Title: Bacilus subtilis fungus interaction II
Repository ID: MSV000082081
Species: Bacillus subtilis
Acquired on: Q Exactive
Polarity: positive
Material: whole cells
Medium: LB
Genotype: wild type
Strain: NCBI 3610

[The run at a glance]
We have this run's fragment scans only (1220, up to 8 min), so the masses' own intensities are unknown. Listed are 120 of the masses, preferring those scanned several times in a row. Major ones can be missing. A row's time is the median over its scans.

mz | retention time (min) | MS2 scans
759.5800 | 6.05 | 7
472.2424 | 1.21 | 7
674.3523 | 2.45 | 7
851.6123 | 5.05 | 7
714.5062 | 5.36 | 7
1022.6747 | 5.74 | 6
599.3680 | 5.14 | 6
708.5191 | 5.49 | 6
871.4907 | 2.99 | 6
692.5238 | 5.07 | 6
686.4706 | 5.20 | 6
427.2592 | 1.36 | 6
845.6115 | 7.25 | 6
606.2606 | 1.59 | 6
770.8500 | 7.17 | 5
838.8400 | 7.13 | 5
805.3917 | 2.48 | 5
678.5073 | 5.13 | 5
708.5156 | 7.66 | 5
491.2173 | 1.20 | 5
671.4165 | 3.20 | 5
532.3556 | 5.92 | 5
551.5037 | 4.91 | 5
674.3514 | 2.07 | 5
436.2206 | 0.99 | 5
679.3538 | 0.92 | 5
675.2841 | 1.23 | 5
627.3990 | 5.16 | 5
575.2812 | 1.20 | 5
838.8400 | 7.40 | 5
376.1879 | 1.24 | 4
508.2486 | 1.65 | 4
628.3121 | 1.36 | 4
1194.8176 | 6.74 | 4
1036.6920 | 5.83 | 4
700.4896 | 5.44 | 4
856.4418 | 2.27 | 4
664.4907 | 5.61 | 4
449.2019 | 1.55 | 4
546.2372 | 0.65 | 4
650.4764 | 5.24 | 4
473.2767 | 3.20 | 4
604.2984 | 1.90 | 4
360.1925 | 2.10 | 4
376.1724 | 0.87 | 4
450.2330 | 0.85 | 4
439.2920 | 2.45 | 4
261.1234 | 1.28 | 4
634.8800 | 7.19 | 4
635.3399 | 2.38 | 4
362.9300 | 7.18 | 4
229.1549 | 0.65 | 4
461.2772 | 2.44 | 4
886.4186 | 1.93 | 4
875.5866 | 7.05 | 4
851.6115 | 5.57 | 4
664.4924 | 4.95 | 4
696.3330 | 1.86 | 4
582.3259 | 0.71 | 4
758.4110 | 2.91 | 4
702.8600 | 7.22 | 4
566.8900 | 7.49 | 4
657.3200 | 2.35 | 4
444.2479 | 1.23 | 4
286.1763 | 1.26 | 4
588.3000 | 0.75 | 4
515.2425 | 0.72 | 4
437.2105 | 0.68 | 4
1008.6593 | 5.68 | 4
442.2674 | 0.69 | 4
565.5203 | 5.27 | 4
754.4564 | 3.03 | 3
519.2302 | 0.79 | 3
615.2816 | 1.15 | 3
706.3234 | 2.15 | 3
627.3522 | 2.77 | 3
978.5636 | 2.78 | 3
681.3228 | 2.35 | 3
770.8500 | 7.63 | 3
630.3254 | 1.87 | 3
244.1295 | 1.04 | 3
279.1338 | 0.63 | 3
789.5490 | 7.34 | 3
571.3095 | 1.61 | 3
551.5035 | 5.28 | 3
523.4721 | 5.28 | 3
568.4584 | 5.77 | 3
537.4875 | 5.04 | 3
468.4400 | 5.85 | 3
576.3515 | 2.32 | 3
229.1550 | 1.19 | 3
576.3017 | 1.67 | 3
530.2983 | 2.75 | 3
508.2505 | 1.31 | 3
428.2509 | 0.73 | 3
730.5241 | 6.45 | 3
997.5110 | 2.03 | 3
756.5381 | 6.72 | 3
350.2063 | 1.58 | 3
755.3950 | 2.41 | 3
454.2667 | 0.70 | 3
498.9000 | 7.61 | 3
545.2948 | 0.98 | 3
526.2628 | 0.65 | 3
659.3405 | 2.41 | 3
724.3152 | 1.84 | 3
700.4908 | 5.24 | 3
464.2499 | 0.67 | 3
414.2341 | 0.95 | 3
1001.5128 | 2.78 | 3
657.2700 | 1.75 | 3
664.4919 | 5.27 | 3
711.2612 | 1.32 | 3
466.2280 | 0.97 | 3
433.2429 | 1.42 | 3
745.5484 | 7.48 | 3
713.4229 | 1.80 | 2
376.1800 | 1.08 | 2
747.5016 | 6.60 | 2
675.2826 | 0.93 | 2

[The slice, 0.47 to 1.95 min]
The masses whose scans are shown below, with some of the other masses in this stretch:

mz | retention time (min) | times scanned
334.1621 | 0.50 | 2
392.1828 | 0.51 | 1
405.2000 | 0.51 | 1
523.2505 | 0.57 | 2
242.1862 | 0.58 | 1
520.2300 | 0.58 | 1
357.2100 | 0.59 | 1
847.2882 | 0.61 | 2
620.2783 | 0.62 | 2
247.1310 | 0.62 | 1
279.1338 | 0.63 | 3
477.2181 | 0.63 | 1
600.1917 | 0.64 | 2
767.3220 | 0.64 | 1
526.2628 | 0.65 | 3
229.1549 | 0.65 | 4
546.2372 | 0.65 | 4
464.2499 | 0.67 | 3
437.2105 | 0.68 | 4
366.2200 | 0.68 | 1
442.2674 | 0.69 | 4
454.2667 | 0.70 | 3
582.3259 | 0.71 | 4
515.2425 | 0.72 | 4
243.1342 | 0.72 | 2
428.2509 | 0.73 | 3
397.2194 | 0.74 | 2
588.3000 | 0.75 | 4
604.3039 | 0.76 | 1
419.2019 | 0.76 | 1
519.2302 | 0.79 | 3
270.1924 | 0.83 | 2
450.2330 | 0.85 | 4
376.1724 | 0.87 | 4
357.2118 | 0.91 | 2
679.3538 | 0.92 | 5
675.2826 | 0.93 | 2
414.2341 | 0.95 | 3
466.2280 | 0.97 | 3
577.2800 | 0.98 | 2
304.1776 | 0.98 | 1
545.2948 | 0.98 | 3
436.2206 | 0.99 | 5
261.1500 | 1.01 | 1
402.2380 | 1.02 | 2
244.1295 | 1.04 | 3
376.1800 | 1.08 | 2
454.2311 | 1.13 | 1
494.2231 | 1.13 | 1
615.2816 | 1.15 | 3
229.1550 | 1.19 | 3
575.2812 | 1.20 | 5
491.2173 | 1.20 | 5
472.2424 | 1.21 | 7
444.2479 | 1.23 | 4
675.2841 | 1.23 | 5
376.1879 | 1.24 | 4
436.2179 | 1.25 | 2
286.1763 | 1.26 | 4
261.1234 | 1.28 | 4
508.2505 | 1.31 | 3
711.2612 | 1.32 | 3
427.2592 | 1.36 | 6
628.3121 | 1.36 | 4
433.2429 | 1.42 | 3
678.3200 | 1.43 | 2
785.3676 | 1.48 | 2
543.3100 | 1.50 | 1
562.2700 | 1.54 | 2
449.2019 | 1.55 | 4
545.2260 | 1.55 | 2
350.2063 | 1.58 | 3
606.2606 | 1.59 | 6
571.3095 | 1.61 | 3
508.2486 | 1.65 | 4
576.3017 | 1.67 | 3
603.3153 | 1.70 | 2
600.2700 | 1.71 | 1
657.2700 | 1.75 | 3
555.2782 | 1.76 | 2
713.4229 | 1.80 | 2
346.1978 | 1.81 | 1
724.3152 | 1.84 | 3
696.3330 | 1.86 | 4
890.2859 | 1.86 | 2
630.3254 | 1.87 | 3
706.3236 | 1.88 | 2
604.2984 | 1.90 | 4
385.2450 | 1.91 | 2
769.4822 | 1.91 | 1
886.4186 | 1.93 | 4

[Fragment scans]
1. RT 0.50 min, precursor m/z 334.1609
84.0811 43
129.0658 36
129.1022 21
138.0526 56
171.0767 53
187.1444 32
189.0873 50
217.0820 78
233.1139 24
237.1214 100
[M+H]+ of C13H23N3O7; a weak lead is Thr-Asp-Val, CC(C)C(NC(=O)C(CC(=O)O)NC(=O)C(N)C(C)O)C(=O)O or something close to it. Confidence 0.51.
Candidates for C13H23N3O7 [M+H]+, with the chance of each: 37% Thr-Asp-Val, CC(C)C(NC(=O)C(CC(=O)O)NC(=O)C(N)C(C)O)C(=O)O; 63% other
Annotated peaks: 233.1139 C9H17N2O5+; 217.0820 C8H13N2O5+; 189.0873 C7H13N2O4+; 187.1444 C9H19N2O2+; 171.0767 C7H11N2O3+; 129.1022 C6H13N2O+; 129.0658 C5H9N2O2+; 84.0811 C5H10N+

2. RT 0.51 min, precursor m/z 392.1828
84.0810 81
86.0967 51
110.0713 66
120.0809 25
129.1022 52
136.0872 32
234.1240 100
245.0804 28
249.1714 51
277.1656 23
Formula candidates: C19H26N3O6+ 0.16. Low-mass fragments fit 120.0809 C8H10N+, 86.0967 C5H12N+, 84.0810 C5H10N+.

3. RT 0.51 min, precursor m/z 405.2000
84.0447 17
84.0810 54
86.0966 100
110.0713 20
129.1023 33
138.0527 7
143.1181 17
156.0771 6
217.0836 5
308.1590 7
Low-mass fragments fit 86.0966 C5H12N+, 84.0810 C5H10N+, 84.0447 C4H6NO+.

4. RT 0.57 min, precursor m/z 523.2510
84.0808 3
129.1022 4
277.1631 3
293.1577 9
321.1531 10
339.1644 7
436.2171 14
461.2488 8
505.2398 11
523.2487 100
Likely formula C21H36N6O8 ([M+Na]+, ion C21H36N6NaO8+). Confidence 0.98. Class: Polypeptides.
Annotated peaks: 523.2487 C21H36N6NaO8+ (precursor); 505.2398 C21H34N6NaO7+ (H2O lost); 461.2488 C20H34N6NaO5+ (CH2O3 lost); 129.1022 C6H13N2O+; 84.0808 C5H10N+

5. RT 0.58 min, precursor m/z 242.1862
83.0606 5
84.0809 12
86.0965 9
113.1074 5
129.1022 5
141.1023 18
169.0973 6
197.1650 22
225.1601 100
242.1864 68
Likely formula C12H23N3O2 ([M+H]+, ion C12H24N3O2+). Confidence 0.74.
Candidates for C12H23N3O2 [M+H]+, with the chance of each: 40% 3-(4-aminobutyl)-6-(2-methylpropyl)piperazine-2,5-dione, CC(C)CC1NC(=O)C(CCCCN)NC1=O; 10% 3-(4-aminobutyl)-6-[(2S)-butan-2-yl]piperazine-2,5-dione, CCC(C)C1NC(=O)C(CCCCN)NC1=O (in silico); 50% other
Annotated peaks: 242.1864 C12H24N3O2+ (precursor); 225.1601 C12H21N2O2+ (NH3 lost); 197.1650 C11H21N2O+ (CH3NO lost); 169.0973 C8H13N2O2+ (C4H11N lost); 141.1023 C7H13N2O+; 129.1022 C6H13N2O+; 113.1074 C6H13N2+; 86.0965 C5H12N+; 84.0809 C5H10N+; 83.0606 C4H7N2+

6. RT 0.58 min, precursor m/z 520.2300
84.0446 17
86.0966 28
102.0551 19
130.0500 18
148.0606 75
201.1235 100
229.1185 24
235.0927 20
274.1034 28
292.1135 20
Likely formula C20H33N5O11 ([M+H]+, ion C20H34N5O11+). Confidence 1.00.
Candidates for C20H33N5O11 [M+H]+, with the chance of each: 13% CC(C)CC(NC(=O)C(N)CC(=O)O)C(=O)NCC(=O)NC(CO)C(=O)NC(CCC(=O)O)C(=O)O (in silico); 87% other
Annotated peaks: 292.1135 C10H18N3O7+; 274.1034 C10H16N3O6+; 235.0927 C8H15N2O6+; 229.1185 C10H17N2O4+; 201.1235 C9H17N2O3+; 148.0606 C5H10NO4+; 130.0500 C5H8NO3+; 102.0551 C4H8NO2+; 86.0966 C5H12N+; 84.0446 C4H6NO+

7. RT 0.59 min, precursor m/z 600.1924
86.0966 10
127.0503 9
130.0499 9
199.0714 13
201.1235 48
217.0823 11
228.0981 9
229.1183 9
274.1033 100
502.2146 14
Likely formula C20H34N5O14P ([M+H]+, ion C20H35N5O14P+). Confidence 0.97.
Annotated peaks: 502.2146 C20H32N5O10+ (H3PO4 lost); 229.1183 C10H17N2O4+; 201.1235 C9H17N2O3+; 199.0714 C8H11N2O4+; 130.0499 C5H8NO3+; 127.0503 C5H7N2O2+; 86.0966 C5H12N+

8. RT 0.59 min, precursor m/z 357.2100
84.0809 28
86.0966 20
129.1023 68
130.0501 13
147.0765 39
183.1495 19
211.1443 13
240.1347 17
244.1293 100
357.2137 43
Likely formula C16H28N4O5 ([M+H]+, ion C16H29N4O5+). Confidence 0.98.
Annotated peaks: 357.2137 C16H29N4O5+ (precursor); 244.1293 C10H18N3O4+; 240.1347 C11H18N3O3+; 211.1443 C11H19N2O2+; 183.1495 C10H19N2O+; 147.0765 C5H11N2O3+; 130.0501 C5H8NO3+; 129.1023 C6H13N2O+; 86.0966 C5H12N+; 84.0809 C5H10N+

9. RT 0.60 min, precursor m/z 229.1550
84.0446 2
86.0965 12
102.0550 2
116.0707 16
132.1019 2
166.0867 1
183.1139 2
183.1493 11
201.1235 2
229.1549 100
Likely formula C11H20N2O3 ([M+H]+, ion C11H21N2O3+). Confidence 0.93.
Candidates for C11H20N2O3 [M+H]+, with the chance of each: 5% Leucylproline, CC(C)CC(N)C(=O)N1CCCC1C(=O)O; 4% Pro-ile, CCC(C)C(NC(=O)C1CCCN1)C(=O)O; 4% H-Ile-Pro-OH, CCC(C)C(N)C(=O)N1CCCC1C(=O)O; 87% other
Annotated peaks: 229.1549 C11H21N2O3+ (precursor); 201.1235 C9H17N2O3+ (C2H4 lost); 183.1493 C10H19N2O+ (CH2O2 lost); 183.1139 C9H15N2O2+ (C2H6O lost); 166.0867 C9H12NO2+; 132.1019 C6H14NO2+ (C5H7NO lost); 116.0707 C5H10NO2+; 102.0550 C4H8NO2+; 86.0965 C5H12N+; 84.0446 C4H6NO+

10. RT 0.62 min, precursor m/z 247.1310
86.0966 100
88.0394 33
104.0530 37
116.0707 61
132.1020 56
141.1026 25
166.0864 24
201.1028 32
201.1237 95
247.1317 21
Formula C10H18N2O5, ion [M+H]+. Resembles aspartylleucine (CC(C)CC(NC(=O)C(N)CC(=O)O)C(=O)O) but not peak for peak; possibly an isomer.
Annotated peaks: 247.1317 C10H19N2O5+ (precursor); 201.1237 C9H17N2O3+ (CH2O2 lost); 166.0864 C9H12NO2+; 141.1026 C7H13N2O+; 132.1020 C6H14NO2+; 116.0707 C5H10NO2+; 88.0394 C3H6NO2+; 86.0966 C5H12N+

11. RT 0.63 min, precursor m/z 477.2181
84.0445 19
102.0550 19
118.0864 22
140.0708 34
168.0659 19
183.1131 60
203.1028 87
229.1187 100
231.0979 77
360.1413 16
Likely formula C19H32N4O10 ([M+H]+, ion C19H33N4O10+). Confidence 0.99.
Candidates for C19H32N4O10 [M+H]+, with the chance of each: 16% CC(C)C(NC(=O)C(CCC(=O)O)NC(=O)C(CCC(=O)O)NC(=O)C(N)C(C)O)C(=O)O (in silico); 84% other
Annotated peaks: 360.1413 C14H22N3O8+; 231.0979 C9H15N2O5+; 229.1187 C10H17N2O4+; 203.1028 C8H15N2O4+; 183.1131 C9H15N2O2+; 168.0659 C8H10NO3+; 140.0708 C7H10NO2+; 118.0864 C5H12NO2+; 102.0550 C4H8NO2+; 84.0445 C4H6NO+

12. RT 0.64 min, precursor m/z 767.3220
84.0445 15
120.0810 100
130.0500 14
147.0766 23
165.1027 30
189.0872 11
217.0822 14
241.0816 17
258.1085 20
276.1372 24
Likely formula C32H46N8O14 ([M+H]+, ion C32H47N8O14+). Confidence 0.98. Class: Polypeptides.
Candidates for C32H46N8O14 [M+H]+, with the chance of each: 49% NC(=O)CCC(NC(=O)C(CCC(=O)O)NC(=O)C(CCC(=O)O)NC(=O)C(CO)NC(=O)C(CCC(N)=O)NC(=O)C(N)Cc1ccccc1)C(=O)O; 51% other
Annotated peaks: 241.0816 C10H13N2O5+; 165.1027 C9H13N2O+; 147.0766 C5H11N2O3+; 130.0500 C5H8NO3+; 120.0810 C8H10N+; 84.0445 C4H6NO+

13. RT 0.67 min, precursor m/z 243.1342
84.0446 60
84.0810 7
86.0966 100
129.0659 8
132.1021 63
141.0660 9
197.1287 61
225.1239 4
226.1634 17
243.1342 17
Composition C11H19N2O4+; not identified further. Confidence 1.00. Class: Carboxylic acids and derivatives.
Annotated peaks: 243.1342 C11H19N2O4+ (precursor); 197.1287 C10H17N2O2+ (CH2O2 lost); 141.0660 C6H9N2O2+; 132.1021 C6H14NO2+; 129.0659 C5H9N2O2+; 86.0966 C5H12N+; 84.0810 C5H10N+; 84.0446 C4H6NO+

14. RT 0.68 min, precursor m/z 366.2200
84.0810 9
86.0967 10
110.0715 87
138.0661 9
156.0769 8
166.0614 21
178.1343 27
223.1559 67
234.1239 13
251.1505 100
Low-mass fragments fit 86.0967 C5H12N+, 84.0810 C5H10N+.

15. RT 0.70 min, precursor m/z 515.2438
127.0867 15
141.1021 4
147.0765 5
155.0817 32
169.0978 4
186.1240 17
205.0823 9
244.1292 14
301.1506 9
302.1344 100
Likely formula C21H34N6O9 ([M+H]+, ion C21H35N6O9+). Confidence 0.85. Class: Carboxylic acids and derivatives. A better scan would help confirm this.
Candidates for C21H34N6O9 [M+H]+, with the chance of each: 17% CC(C)C(NC(=O)C(N)CC(N)=O)C(=O)N1CCCC1C(=O)NCC(=O)NC(CCC(=O)O)C(=O)O (in silico); 83% other
Annotated peaks: 302.1344 C12H20N3O6+; 244.1292 C10H18N3O4+; 186.1240 C8H16N3O2+; 169.0978 C8H13N2O2+; 155.0817 C7H11N2O2+; 147.0765 C5H11N2O3+; 141.1021 C7H13N2O+; 127.0867 C6H11N2O+

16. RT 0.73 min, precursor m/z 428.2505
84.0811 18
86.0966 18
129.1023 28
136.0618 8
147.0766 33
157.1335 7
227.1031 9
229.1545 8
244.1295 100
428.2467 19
Likely formula C19H33N5O6 ([M+H]+, ion C19H34N5O6+). Confidence 0.98. Class: Polypeptides.
Candidates for C19H33N5O6 [M+H]+, with the chance of each: 7% CCC(C)C(NC(=O)C(C)N)C(=O)N1CCCC1C(=O)NC(CCC(N)=O)C(=O)O (in silico); 5% CC(C)CC(NC(=O)C(C)N)C(=O)N1CCCC1C(=O)NC(CCC(N)=O)C(=O)O (in silico); 88% other
Annotated peaks: 428.2467 C19H34N5O6+ (precursor); 244.1295 C10H18N3O4+; 229.1545 C11H21N2O3+; 227.1031 C10H15N2O4+; 157.1335 C8H17N2O+; 147.0766 C5H11N2O3+; 129.1023 C6H13N2O+; 86.0966 C5H12N+; 84.0811 C5H10N+

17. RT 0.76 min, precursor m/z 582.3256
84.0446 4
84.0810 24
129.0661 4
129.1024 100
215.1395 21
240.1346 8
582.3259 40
Composition C26H44N7O8+; not identified further. Confidence 0.99.
Annotated peaks: 582.3259 C26H44N7O8+ (precursor); 240.1346 C11H18N3O3+; 215.1395 C10H19N2O3+; 129.1024 C6H13N2O+; 129.0661 C5H9N2O2+; 84.0810 C5H10N+; 84.0446 C4H6NO+

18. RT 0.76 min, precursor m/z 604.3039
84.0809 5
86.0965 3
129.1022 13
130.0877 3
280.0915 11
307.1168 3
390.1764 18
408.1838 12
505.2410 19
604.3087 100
Likely formula C26H43N7O8 ([M+Na]+, ion C26H43N7NaO8+). Confidence 0.95. Class: Polypeptides.
Candidates for C26H43N7O8 [M+Na]+, with the chance of each: 14% CC(C)C(NC(=O)C1CCCN1C(=O)C(CCCCN)NC(=O)C(CCC(N)=O)NC(=O)C1CCC(=O)N1)C(=O)O (in silico); 86% other
Annotated peaks: 604.3087 C26H43N7NaO8+ (precursor); 130.0877 C6H12NO2+; 129.1022 C6H13N2O+; 86.0965 C5H12N+; 84.0809 C5H10N+

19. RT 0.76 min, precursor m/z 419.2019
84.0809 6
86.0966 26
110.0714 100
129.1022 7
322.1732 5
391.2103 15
Likely formula C17H28N6O5 ([M+Na]+, ion C17H28N6NaO5+). This ion alone may not settle the call. Confidence 0.93.
Annotated peaks: 322.1732 C14H25N3NaO4+ (C3H3N3O lost); 129.1022 C6H13N2O+; 110.0714 C5H8N3+; 86.0966 C5H12N+; 84.0809 C5H10N+

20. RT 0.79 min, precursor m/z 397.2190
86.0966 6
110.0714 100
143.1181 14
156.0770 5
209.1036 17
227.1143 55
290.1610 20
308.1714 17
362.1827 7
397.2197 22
Appears at about the same time as scan 19, and together they fit one molecule, C17H28N6O5, as [M+Na]+ there and [M+H]+ here. So this ion is probably C17H29N6O5+.
Candidates for C17H28N6O5 [M+H]+, with the chance of each: 12% CC(C)CC(NC(=O)CN)C(=O)NC(Cc1cnc[nH]1)C(=O)NC(C)C(=O)O (in silico); 10% CCC(C)C(NC(=O)CN)C(=O)NC(Cc1cnc[nH]1)C(=O)NC(C)C(=O)O (in silico); 78% other
Annotated peaks: 397.2197 C17H29N6O5+ (precursor); 362.1827 C17H24N5O4+ (H2O + NH3 lost); 308.1714 C14H22N5O3+ (C3H7NO2 lost); 290.1610 C14H20N5O2+; 227.1143 C9H15N4O3+; 209.1036 C9H13N4O2+; 156.0770 C6H10N3O2+; 143.1181 C7H15N2O+; 110.0714 C5H8N3+; 86.0966 C5H12N+

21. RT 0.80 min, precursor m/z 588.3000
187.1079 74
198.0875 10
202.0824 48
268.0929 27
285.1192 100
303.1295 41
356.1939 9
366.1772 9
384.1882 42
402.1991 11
Likely formula C24H41N7O10 ([M+H]+, ion C24H42N7O10+). Confidence 0.95.
Annotated peaks: 402.1991 C16H28N5O7+; 198.0875 C8H12N3O3+; 187.1079 C8H15N2O3+

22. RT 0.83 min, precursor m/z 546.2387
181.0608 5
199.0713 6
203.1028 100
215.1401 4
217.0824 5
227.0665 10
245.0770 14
Ion formula probably C22H36N5O11+. A better scan would help confirm this. Confidence 0.83.
Annotated peaks: 245.0770 C9H13N2O6+; 227.0665 C9H11N2O5+; 217.0824 C8H13N2O5+; 203.1028 C8H15N2O4+; 199.0713 C8H11N2O4+; 181.0608 C8H9N2O3+

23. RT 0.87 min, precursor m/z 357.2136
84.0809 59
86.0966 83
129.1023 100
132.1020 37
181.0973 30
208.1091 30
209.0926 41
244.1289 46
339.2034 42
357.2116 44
Composition C16H29N4O5+; not identified further. May be an in-source fragment. Confidence 1.00.
Annotated peaks: 357.2116 C16H29N4O5+ (precursor); 339.2034 C16H27N4O4+ (H2O lost); 244.1289 C10H18N3O4+; 209.0926 C10H13N2O3+; 208.1091 C10H14N3O2+; 181.0973 C9H13N2O2+; 132.1020 C6H14NO2+; 129.1023 C6H13N2O+; 86.0966 C5H12N+; 84.0809 C5H10N+

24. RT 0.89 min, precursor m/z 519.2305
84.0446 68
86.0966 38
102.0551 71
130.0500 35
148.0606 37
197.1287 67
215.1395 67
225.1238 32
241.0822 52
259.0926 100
Likely formula C21H34N4O11 ([M+H]+, ion C21H35N4O11+). Confidence 0.99.
Candidates for C21H34N4O11 [M+H]+, with the chance of each: 15% CC(C)CC(NC(=O)C(N)CCC(=O)O)C(=O)NC(CCC(=O)O)C(=O)NC(CCC(=O)O)C(=O)O (in silico); 85% other
Annotated peaks: 259.0926 C10H15N2O6+; 241.0822 C10H13N2O5+; 225.1238 C11H17N2O3+; 215.1395 C10H19N2O3+; 197.1287 C10H17N2O2+; 148.0606 C5H10NO4+; 130.0500 C5H8NO3+; 102.0551 C4H8NO2+; 86.0966 C5H12N+; 84.0446 C4H6NO+

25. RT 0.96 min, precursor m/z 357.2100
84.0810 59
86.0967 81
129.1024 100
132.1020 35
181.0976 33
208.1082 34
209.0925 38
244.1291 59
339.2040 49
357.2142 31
Ion formula probably C16H29N4O5+. Confidence 0.76.
Annotated peaks: 357.2142 C16H29N4O5+ (precursor); 339.2040 C16H27N4O4+ (H2O lost); 244.1291 C10H18N3O4+; 209.0925 C10H13N2O3+; 208.1082 C10H14N3O2+; 181.0976 C9H13N2O2+; 132.1020 C6H14NO2+; 129.1024 C6H13N2O+; 86.0967 C5H12N+; 84.0810 C5H10N+

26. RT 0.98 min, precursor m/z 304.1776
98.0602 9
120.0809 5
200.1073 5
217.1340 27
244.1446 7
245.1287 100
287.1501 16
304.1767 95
Likely N=C(N)NCCCC1NC(=O)C(Cc2ccccc2)NC1=O or a close isomer (C15H21N5O2, [M+H]+). Confidence 0.75. Class: Carboxylic acids and derivatives.
Annotated peaks: 304.1767 C15H22N5O2+ (precursor); 287.1501 C15H19N4O2+ (NH3 lost); 245.1287 C14H17N2O2+ (CH5N3 lost); 244.1446 C14H18N3O+ (CH4N2O lost); 217.1340 C13H17N2O+ (C2H5N3O lost); 200.1073 C13H14NO+; 120.0809 C8H10N+; 98.0602 C5H8NO+

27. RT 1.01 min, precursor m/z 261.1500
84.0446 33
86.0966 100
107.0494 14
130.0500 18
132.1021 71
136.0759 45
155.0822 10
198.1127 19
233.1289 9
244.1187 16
Unassigned.

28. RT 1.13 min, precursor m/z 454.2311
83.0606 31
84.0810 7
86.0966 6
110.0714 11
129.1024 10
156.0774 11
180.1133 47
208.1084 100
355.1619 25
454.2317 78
Ion formula probably C20H32N5O7+. Confidence 0.69.
Annotated peaks: 454.2317 C20H32N5O7+ (precursor); 355.1619 C15H23N4O6+ (C5H9NO lost); 208.1084 C10H14N3O2+; 180.1133 C9H14N3O+; 156.0774 C6H10N3O2+; 129.1024 C6H13N2O+; 110.0714 C5H8N3+; 86.0966 C5H12N+; 84.0810 C5H10N+; 83.0606 C4H7N2+

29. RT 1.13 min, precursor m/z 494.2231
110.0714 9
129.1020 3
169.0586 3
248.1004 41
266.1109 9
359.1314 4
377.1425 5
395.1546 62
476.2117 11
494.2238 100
Likely formula C20H33N5O8 ([M+Na]+, ion C20H33N5NaO8+). Confidence 0.81.
Annotated peaks: 494.2238 C20H33N5NaO8+ (precursor); 476.2117 C20H31N5NaO7+ (H2O lost); 377.1425 C15H22N4NaO6+; 359.1314 C15H20N4NaO5+; 169.0586 C5H10N2NaO3+; 129.1020 C6H13N2O+; 110.0714 C5H8N3+

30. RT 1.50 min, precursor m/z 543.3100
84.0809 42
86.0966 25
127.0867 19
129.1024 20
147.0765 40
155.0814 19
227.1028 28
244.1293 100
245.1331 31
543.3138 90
Low-mass fragments fit 86.0966 C5H12N+, 84.0809 C5H10N+.

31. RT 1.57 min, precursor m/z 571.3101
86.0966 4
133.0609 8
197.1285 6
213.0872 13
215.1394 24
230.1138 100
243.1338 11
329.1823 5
[M+H]+ of C25H42N6O9; a weak lead is CCC(C)C(NC(=O)C(N)CCC(=O)O)C(=O)NC(C(=O)N1CCCC1C(=O)NC(CC(N)=O)C(=O)O)C(C)C or something close to it. Confidence 0.53.
Candidates for C25H42N6O9 [M+H]+, with the chance of each: 28% CCC(C)C(NC(=O)C(N)CCC(=O)O)C(=O)NC(C(=O)N1CCCC1C(=O)NC(CC(N)=O)C(=O)O)C(C)C; 72% other
Annotated peaks: 230.1138 C9H16N3O4+; 215.1394 C10H19N2O3+; 197.1285 C10H17N2O2+; 133.0609 C4H9N2O3+; 86.0966 C5H12N+

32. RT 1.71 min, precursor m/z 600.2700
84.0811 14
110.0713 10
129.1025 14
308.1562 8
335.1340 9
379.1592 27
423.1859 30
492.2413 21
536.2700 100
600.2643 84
Low-mass fragments fit 84.0811 C5H10N+.

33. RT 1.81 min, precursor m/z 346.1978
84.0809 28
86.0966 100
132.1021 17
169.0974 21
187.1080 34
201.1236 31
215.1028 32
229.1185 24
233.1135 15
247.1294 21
[M+H]+ of C15H27N3O6; a weak lead is Leu-Asp-Val, CC(C)CC(N)C(=O)NC(CC(=O)O)C(=O)NC(C(=O)O)C(C)C or something close to it. Confidence 0.50.
Annotated peaks: 247.1294 C10H19N2O5+ (C5H9NO lost); 233.1135 C9H17N2O5+; 229.1185 C10H17N2O4+; 215.1028 C9H15N2O4+; 201.1236 C9H17N2O3+; 187.1080 C8H15N2O3+; 169.0974 C8H13N2O2+; 132.1021 C6H14NO2+; 86.0966 C5H12N+; 84.0809 C5H10N+

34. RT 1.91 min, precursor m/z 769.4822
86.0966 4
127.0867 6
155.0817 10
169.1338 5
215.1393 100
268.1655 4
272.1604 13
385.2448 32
Ion formula probably C36H65N8O10+. Confidence 0.77.
Candidates for C18H32N4O5 [2M+H]+, with the chance of each: 15% CC(C)CC(N)C(=O)NCC(=O)N1CCCC1C(=O)NC(C(=O)O)C(C)C (in silico); 85% other
Annotated peaks: 268.1655 C13H22N3O3+; 215.1393 C10H19N2O3+; 169.1338 C9H17N2O+; 155.0817 C7H11N2O2+; 127.0867 C6H11N2O+; 86.0966 C5H12N+

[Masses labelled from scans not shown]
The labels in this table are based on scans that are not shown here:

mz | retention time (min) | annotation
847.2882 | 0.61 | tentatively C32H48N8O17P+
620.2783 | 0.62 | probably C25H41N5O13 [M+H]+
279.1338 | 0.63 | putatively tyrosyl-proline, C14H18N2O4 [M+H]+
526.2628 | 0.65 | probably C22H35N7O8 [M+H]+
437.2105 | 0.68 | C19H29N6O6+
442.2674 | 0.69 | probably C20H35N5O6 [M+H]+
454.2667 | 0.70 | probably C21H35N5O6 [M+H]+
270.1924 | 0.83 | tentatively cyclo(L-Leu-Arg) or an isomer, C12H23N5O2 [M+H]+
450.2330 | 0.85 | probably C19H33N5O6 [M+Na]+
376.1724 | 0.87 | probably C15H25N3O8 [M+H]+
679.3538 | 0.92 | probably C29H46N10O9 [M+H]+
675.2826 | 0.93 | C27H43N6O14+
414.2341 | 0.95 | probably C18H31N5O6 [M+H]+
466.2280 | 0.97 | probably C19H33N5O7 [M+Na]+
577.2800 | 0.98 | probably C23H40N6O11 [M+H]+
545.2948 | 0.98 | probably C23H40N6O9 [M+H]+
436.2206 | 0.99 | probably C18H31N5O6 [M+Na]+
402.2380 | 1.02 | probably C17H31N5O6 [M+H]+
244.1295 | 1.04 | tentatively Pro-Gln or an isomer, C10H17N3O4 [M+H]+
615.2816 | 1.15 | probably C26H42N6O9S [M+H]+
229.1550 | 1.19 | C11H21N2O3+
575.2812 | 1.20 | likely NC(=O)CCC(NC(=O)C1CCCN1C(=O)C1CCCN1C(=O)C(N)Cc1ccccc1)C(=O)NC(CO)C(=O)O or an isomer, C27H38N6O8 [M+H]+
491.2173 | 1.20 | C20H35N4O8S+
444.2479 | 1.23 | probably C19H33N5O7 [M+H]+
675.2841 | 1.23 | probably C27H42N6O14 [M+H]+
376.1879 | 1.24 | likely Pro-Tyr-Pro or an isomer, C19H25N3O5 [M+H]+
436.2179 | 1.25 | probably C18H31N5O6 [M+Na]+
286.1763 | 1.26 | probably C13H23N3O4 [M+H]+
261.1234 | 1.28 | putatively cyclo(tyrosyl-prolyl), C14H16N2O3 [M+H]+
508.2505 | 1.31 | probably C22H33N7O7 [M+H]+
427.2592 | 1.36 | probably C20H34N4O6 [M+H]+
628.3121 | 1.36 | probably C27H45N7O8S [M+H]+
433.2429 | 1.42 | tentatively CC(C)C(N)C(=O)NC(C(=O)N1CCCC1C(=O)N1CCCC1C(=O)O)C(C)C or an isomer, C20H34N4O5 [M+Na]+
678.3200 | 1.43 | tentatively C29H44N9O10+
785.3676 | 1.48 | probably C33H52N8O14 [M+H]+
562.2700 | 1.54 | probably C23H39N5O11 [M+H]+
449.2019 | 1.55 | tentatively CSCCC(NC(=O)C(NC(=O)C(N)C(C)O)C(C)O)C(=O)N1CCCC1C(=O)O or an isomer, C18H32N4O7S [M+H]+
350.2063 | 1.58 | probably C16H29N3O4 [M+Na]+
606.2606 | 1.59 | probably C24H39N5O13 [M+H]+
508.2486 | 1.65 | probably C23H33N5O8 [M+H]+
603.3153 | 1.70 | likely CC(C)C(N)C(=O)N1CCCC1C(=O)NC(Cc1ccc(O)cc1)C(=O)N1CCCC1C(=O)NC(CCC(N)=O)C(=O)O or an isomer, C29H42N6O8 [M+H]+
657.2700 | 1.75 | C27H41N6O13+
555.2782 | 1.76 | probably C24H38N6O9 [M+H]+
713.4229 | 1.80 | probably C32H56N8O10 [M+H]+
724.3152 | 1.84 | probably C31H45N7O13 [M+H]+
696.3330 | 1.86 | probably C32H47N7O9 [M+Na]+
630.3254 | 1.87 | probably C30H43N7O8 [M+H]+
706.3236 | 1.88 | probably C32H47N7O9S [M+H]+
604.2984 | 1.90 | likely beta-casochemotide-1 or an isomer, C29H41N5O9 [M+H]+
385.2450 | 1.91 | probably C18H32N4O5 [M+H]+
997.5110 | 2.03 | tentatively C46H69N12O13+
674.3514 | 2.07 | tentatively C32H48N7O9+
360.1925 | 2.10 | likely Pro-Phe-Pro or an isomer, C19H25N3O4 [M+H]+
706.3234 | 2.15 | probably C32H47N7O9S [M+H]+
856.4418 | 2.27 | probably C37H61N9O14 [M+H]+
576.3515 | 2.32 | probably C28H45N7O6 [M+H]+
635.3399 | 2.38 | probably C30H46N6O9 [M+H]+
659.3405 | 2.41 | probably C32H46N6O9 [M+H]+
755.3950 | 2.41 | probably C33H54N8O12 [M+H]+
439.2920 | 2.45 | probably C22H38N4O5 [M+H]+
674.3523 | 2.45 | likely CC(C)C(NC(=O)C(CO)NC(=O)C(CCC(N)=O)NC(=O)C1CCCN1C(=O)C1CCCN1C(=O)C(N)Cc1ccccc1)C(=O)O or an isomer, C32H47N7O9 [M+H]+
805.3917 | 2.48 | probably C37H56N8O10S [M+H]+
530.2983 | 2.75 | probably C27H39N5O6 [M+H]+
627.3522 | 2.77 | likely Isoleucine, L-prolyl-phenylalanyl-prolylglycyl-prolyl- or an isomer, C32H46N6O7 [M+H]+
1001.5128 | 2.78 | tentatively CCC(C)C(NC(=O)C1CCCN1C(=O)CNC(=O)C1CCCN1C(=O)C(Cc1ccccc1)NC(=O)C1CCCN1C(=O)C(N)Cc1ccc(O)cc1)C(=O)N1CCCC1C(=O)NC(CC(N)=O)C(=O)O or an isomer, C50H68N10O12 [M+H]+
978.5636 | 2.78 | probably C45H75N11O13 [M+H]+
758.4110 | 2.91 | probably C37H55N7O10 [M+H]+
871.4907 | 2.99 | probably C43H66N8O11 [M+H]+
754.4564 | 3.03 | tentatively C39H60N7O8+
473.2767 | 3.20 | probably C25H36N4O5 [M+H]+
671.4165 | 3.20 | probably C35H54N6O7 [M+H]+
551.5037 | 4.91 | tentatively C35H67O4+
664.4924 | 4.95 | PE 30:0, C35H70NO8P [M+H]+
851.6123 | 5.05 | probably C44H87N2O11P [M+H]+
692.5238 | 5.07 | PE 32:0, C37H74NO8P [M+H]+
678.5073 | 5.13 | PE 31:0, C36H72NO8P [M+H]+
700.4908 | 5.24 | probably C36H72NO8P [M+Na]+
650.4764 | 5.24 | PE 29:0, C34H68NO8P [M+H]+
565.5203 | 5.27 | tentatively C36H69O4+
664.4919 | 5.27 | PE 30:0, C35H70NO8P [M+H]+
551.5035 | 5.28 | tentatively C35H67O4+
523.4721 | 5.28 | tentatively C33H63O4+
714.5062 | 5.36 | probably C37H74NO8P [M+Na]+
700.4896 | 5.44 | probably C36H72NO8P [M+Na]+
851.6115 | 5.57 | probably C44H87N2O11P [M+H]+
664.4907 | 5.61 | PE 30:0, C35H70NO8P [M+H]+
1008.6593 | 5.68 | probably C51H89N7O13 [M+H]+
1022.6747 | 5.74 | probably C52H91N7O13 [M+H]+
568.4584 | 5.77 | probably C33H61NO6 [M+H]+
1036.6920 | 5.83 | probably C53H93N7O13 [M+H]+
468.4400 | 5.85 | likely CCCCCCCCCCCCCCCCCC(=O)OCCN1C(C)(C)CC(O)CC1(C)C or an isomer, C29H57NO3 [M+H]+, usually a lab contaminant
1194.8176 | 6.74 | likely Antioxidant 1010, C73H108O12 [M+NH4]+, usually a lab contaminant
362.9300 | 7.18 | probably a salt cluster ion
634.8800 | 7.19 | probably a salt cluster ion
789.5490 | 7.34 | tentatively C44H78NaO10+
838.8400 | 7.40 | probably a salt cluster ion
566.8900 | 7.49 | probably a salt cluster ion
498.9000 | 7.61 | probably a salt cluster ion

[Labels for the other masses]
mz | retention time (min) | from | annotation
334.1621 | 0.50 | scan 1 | tentatively Thr-Asp-Val or an isomer, C13H23N3O7 [M+H]+
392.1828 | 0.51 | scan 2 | no label
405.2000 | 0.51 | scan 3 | no label
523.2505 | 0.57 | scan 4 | probably C21H36N6O8 [M+Na]+
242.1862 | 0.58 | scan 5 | probably C12H23N3O2 [M+H]+
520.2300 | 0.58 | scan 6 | probably C20H33N5O11 [M+H]+
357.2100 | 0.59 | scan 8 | probably C16H28N4O5 [M+H]+
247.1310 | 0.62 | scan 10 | tentatively aspartylleucine or an isomer, C10H18N2O5 [M+H]+
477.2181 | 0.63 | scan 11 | probably C19H32N4O10 [M+H]+
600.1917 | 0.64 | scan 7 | probably C20H34N5O14P [M+H]+
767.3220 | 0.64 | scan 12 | probably C32H46N8O14 [M+H]+
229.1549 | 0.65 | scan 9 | probably C11H20N2O3 [M+H]+
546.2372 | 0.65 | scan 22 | tentatively C22H36N5O11+
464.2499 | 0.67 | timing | probably [M+Na]+ of the molecule that gives 442.2674 (C20H35N5O6)
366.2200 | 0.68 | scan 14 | no label
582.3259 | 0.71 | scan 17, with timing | probably [M+H]+ of the molecule that gives 604.3039 (C26H43N7O8)
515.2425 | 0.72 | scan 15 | probably C21H34N6O9 [M+H]+
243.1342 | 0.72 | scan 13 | C11H19N2O4+
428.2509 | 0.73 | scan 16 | probably C19H33N5O6 [M+H]+
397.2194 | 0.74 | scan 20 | probably C17H28N6O5 [M+H]+
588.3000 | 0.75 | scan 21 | probably C24H41N7O10 [M+H]+
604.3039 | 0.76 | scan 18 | probably C26H43N7O8 [M+Na]+
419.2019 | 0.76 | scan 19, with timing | probably [M+Na]+ of the molecule that gives 397.2194 (C17H28N6O5)
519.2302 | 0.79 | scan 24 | probably C21H34N4O11 [M+H]+
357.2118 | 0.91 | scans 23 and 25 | C16H29N4O5+
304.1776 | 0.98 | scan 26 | likely N=C(N)NCCCC1NC(=O)C(Cc2ccccc2)NC1=O or an isomer, C15H21N5O2 [M+H]+
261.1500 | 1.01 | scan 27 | no label
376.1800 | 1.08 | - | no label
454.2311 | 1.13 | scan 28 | tentatively C20H32N5O7+
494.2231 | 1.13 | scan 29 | probably C20H33N5O8 [M+Na]+
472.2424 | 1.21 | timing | probably [M+H]+ of the molecule that gives 494.2231 (C20H33N5O8)
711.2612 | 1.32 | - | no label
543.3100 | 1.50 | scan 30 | no label
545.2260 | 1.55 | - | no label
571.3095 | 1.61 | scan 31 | tentatively CCC(C)C(NC(=O)C(N)CCC(=O)O)C(=O)NC(C(=O)N1CCCC1C(=O)NC(CC(N)=O)C(=O)O)C(C)C or an isomer, C25H42N6O9 [M+H]+
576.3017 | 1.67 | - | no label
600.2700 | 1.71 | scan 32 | no label
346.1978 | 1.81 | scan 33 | tentatively Leu-Asp-Val or an isomer, C15H27N3O6 [M+H]+
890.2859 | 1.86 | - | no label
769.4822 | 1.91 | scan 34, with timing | probably [2M+H]+ of the molecule that gives 385.2450 (C18H32N4O5)
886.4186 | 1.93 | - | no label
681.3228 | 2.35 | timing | probably [M+Na]+ of the molecule that gives 659.3405 (C32H46N6O9)
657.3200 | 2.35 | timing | probably [M+Na]+ of the molecule that gives 635.3399 (C30H46N6O9)
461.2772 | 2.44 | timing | probably [M+Na]+ of the molecule that gives 439.2920 (C22H38N4O5)
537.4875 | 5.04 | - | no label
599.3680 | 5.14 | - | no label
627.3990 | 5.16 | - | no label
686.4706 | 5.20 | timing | probably [M+Na]+ of the molecule that gives 664.4919 (PE 30:0)
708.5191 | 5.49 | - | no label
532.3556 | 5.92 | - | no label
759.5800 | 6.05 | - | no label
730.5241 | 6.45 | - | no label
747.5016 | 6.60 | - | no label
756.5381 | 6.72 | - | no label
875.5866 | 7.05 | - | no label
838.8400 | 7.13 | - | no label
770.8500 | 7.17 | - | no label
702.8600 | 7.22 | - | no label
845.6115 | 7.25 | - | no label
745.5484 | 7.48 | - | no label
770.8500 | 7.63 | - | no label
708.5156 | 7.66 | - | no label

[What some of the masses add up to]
- At 0.69 min, 2 masses probably come from one molecule, C20H35N5O6: 442.2674 [M+H]+ and 464.2499 [M+Na]+.
- At 0.74 min, 2 masses probably come from one molecule, C17H28N6O5: 397.2194 [M+H]+ and 419.2019 [M+Na]+.
- At 0.76 min, 2 masses probably come from one molecule, C26H43N7O8: 604.3039 [M+Na]+ and 582.3259 [M+H]+.
- At 1.13 min, 2 masses probably come from one molecule, C20H33N5O8: 494.2231 [M+Na]+ and 472.2424 [M+H]+.
- At 1.91 min, 2 masses probably come from one molecule, C18H32N4O5: 385.2450 [M+H]+ and 769.4822 [2M+H]+.
- At 2.38 min, 2 masses probably come from one molecule, C30H46N6O9: 635.3399 [M+H]+ and 657.3200 [M+Na]+.
- At 2.41 min, 2 masses probably come from one molecule, C32H46N6O9: 659.3405 [M+H]+ and 681.3228 [M+Na]+.
- At 2.45 min, 2 masses probably come from one molecule, C22H38N4O5: 439.2920 [M+H]+ and 461.2772 [M+Na]+.
- At 5.27 min, 2 masses probably come from one molecule, PE 30:0 (C35H70NO8P): 664.4919 [M+H]+ and 686.4706 [M+Na]+.